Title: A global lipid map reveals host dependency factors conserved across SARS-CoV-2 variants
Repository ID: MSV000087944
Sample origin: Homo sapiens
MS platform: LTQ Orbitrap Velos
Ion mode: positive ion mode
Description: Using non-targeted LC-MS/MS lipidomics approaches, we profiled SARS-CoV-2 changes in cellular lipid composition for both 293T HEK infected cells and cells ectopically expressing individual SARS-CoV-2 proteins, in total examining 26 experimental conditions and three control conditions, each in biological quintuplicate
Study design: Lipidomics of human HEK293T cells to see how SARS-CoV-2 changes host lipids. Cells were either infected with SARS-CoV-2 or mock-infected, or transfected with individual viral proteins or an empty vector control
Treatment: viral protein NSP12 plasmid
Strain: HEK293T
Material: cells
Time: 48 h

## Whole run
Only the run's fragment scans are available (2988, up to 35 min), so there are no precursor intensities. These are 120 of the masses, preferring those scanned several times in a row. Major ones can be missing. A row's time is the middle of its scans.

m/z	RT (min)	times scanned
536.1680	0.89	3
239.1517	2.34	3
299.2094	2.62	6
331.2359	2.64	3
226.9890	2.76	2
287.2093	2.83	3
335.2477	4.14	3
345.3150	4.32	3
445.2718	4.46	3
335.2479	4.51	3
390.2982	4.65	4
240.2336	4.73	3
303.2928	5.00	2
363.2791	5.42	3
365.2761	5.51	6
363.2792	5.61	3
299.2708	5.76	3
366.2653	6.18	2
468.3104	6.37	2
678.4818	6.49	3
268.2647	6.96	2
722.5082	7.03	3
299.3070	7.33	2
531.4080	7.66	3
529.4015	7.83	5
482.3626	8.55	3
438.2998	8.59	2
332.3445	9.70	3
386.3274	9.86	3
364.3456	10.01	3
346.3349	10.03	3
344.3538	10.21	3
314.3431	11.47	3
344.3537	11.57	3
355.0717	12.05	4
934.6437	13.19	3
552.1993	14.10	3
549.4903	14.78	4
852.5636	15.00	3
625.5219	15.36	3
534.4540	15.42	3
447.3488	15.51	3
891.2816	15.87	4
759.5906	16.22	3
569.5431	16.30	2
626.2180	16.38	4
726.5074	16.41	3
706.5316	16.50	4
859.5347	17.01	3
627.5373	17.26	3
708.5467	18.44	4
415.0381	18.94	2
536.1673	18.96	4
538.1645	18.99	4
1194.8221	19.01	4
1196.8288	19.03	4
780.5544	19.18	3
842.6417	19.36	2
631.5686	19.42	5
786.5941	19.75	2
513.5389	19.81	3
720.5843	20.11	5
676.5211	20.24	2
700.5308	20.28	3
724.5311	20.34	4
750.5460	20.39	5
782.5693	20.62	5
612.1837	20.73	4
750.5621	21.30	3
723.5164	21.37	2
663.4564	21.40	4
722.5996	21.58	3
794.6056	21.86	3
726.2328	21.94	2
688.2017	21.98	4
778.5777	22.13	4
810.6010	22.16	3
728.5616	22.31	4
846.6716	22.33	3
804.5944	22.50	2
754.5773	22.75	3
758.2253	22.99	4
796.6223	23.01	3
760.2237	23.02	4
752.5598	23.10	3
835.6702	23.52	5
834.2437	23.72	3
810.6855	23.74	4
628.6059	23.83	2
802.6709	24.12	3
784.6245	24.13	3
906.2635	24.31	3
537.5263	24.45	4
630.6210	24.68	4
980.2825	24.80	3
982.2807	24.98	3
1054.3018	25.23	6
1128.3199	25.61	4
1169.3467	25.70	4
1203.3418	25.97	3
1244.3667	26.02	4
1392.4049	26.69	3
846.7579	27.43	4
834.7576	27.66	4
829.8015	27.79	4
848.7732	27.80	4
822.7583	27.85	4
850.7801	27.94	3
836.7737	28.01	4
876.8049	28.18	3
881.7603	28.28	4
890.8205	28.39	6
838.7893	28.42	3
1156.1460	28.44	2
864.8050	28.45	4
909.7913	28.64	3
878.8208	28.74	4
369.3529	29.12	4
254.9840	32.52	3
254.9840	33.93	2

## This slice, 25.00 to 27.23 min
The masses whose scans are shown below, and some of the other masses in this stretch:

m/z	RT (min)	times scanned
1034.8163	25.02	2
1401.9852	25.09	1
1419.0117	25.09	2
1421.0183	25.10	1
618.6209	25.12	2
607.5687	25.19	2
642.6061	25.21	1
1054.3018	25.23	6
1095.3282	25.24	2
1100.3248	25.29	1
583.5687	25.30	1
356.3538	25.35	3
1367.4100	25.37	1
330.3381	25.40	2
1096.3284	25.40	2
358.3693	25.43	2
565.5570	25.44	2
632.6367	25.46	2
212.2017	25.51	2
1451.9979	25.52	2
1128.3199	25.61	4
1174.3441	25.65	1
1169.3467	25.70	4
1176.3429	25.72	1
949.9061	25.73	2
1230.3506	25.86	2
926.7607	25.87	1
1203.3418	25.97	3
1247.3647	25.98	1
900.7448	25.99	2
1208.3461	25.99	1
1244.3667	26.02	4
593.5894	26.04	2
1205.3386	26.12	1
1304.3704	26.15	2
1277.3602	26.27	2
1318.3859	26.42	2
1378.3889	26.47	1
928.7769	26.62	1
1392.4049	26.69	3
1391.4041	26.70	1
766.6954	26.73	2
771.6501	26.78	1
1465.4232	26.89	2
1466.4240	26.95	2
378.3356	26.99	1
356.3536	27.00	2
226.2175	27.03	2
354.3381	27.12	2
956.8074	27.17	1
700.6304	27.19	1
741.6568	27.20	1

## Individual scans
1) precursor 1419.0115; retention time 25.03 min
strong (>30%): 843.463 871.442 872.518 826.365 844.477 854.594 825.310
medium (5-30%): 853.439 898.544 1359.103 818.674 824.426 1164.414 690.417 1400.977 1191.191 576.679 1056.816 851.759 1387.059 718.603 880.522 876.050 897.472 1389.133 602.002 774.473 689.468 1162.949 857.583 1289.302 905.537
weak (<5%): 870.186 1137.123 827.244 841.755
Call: Best ion formula, uncertain: C77H146NO17P2+. Some main peaks are unassigned, so the spectrum may be mixed.

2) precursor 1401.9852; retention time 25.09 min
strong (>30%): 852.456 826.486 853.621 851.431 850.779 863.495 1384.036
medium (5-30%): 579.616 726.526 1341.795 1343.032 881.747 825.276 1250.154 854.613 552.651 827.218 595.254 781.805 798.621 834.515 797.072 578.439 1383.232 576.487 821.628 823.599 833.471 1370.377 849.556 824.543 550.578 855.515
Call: Best ion formula, uncertain: C77H143O17P2+. This ion alone may not settle the call. Some main peaks are unassigned, so the spectrum may be mixed.

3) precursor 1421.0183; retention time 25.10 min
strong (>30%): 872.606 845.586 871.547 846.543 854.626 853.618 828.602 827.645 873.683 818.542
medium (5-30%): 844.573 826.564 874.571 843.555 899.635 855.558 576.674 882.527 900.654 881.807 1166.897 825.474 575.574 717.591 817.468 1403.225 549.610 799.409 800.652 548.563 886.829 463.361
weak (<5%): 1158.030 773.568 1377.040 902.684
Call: Best ion formula, uncertain: C77H146NO17P2+. What was isolated is the M+2 isotope of that ion.

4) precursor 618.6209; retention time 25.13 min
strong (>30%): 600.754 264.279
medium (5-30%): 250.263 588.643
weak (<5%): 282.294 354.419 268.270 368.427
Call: Best ion formula, uncertain: C41H80NO2+. Some main peaks are unassigned, so the spectrum may be mixed.

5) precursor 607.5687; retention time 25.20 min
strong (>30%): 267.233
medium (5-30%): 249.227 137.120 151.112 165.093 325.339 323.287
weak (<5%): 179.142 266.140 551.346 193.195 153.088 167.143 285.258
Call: Best ion formula, uncertain: C39H75O4+. Confidence 0.76.
Peaks:
151.112 = C10H15O+
267.233 = C17H31O2+

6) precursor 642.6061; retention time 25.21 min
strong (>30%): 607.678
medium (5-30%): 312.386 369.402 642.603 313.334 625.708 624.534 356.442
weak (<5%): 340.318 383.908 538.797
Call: Best ion formula, uncertain: C39H80NO5+. A better scan would help confirm this. Some main peaks are unassigned, so the spectrum may be mixed.

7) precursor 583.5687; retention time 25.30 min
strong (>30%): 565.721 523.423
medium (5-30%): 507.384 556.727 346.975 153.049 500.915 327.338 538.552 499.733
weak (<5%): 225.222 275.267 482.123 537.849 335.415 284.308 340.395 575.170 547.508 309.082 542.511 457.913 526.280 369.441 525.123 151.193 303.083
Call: Composition C37H75O4+; not identified further. A better scan would help confirm this. Some main peaks are unassigned, so the spectrum may be mixed.

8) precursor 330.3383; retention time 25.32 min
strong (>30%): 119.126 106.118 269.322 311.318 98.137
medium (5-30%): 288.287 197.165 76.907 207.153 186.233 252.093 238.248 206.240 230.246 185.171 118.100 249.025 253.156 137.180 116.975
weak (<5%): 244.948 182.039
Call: Best ion formula, uncertain: C20H44NO2+. Some main peaks are unassigned, so the spectrum may be mixed.

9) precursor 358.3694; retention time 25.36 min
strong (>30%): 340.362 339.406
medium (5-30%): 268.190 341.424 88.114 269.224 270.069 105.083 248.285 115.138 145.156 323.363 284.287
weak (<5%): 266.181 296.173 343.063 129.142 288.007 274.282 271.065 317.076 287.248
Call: Best ion formula, uncertain: C22H48NO2+.

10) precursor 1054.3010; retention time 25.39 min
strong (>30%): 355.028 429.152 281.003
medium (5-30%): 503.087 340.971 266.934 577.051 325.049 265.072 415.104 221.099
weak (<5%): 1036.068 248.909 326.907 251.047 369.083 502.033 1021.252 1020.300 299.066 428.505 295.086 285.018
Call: Likely siloxane background ion. A better scan would help confirm this. Confidence 0.93.

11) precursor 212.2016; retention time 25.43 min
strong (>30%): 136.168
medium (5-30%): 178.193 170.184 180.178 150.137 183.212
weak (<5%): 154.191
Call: Best ion formula, uncertain: C13H26NO+.

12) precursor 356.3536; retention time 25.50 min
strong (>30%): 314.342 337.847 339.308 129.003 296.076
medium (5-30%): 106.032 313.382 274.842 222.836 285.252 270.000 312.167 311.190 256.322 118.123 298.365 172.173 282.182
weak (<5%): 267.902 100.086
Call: Composition C22H46NO2+; not identified further. Some main peaks are unassigned, so the spectrum may be mixed.

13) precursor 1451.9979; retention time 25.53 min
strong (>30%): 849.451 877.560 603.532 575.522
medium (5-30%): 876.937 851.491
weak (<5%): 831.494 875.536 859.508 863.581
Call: Best ion formula, uncertain: C79H146NaO17P2+. A better scan would help confirm this. Some main peaks are unassigned, so the spectrum may be mixed.

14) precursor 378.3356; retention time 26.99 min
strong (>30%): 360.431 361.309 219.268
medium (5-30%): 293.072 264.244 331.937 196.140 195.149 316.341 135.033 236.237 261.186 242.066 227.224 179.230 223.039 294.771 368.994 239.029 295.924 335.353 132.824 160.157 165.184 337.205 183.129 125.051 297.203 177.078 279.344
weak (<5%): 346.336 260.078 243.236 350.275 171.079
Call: Composition C22H45NNaO2+; not identified further. This ion alone may not settle the call. Some main peaks are unassigned, so the spectrum may be mixed.

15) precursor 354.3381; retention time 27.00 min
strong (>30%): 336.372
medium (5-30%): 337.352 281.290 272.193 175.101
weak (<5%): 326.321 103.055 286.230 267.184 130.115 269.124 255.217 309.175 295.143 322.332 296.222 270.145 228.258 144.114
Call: Best ion formula, uncertain: C22H44NO2+. A better scan would help confirm this. Some main peaks are unassigned, so the spectrum may be mixed.

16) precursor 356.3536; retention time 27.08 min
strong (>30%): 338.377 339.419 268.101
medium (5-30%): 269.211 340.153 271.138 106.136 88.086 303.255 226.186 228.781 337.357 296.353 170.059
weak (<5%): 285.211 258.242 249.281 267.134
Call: Best ion formula, uncertain: C22H46NO2+. Some main peaks are unassigned, so the spectrum may be mixed.

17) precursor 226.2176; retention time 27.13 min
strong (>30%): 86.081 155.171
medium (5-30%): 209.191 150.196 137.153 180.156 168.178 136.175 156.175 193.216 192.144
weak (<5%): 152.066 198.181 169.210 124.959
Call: Best ion formula, uncertain: C14H28NO+. A better scan would help confirm this. Some main peaks are unassigned, so the spectrum may be mixed.

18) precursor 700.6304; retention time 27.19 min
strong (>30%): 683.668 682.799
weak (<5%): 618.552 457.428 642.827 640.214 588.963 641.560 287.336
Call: Best ion formula, uncertain: C42H86NO4S+. This ion alone may not settle the call. Some main peaks are unassigned, so the spectrum may be mixed.

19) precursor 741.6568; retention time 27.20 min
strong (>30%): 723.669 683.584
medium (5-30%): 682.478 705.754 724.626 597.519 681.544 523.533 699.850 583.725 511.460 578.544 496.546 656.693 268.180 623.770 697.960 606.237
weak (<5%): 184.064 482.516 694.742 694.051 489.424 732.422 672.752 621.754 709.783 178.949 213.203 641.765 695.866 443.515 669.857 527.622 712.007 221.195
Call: Best ion formula, uncertain: C44H89N2O4S+. This ion alone may not settle the call.

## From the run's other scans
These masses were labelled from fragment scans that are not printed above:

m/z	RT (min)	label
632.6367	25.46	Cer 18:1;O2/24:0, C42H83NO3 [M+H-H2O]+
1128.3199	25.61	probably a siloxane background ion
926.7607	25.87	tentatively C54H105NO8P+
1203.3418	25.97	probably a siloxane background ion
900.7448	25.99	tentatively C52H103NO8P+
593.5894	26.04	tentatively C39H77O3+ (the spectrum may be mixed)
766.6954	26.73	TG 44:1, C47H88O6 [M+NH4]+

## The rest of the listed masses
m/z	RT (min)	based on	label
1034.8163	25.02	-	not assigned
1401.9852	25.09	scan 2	tentatively C77H143O17P2+ (the spectrum may be mixed)
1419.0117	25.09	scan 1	tentatively C77H146NO17P2+ (the spectrum may be mixed)
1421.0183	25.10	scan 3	perhaps an isotope peak of C77H146NO17P2+
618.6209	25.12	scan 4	tentatively C41H80NO2+ (the spectrum may be mixed)
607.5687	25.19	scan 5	tentatively C39H75O4+
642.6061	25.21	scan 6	tentatively C39H80NO5+ (the spectrum may be mixed)
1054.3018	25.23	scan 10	probably a siloxane background ion
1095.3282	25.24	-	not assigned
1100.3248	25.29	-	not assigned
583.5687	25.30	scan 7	probably C37H75O4+ (the spectrum may be mixed)
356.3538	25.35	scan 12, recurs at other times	probably C22H46NO2+ (the spectrum may be mixed) (perhaps background, or a peak's tail)
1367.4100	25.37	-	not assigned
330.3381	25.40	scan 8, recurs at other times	tentatively C20H44NO2+ (the spectrum may be mixed) (perhaps background, or a peak's tail)
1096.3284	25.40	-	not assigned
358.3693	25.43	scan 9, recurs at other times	tentatively C22H48NO2+ (perhaps background, or a peak's tail)
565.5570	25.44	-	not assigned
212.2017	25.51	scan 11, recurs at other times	tentatively C13H26NO+ (perhaps background, or a peak's tail)
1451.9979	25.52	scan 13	tentatively C79H146NaO17P2+ (the spectrum may be mixed)
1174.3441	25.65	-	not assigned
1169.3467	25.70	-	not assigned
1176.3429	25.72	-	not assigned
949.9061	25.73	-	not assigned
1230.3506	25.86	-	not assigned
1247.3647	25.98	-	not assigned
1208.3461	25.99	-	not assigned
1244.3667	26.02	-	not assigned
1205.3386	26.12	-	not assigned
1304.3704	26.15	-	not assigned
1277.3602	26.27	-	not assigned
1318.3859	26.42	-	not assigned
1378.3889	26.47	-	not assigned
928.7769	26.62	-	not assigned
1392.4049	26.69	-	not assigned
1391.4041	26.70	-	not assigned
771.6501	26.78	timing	probably [M+Na]+ of the molecule that gives 766.6954 (TG 44:1)
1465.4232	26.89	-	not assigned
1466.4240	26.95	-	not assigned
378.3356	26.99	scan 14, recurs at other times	probably C22H45NNaO2+ (the spectrum may be mixed) (perhaps background, or a peak's tail)
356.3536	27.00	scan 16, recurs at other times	tentatively C22H46NO2+ (the spectrum may be mixed) (perhaps background, or a peak's tail)
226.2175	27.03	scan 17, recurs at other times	tentatively C14H28NO+ (the spectrum may be mixed) (perhaps background, or a peak's tail)
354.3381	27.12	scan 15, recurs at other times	tentatively C22H44NO2+ (the spectrum may be mixed) (perhaps background, or a peak's tail)
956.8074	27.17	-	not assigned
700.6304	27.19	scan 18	tentatively C42H86NO4S+ (the spectrum may be mixed)
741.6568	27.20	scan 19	tentatively C44H89N2O4S+

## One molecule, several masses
- At 26.73 min, 2 masses probably come from one molecule, TG 44:1 (C47H88O6): 766.6954 [M+NH4]+ and 771.6501 [M+Na]+.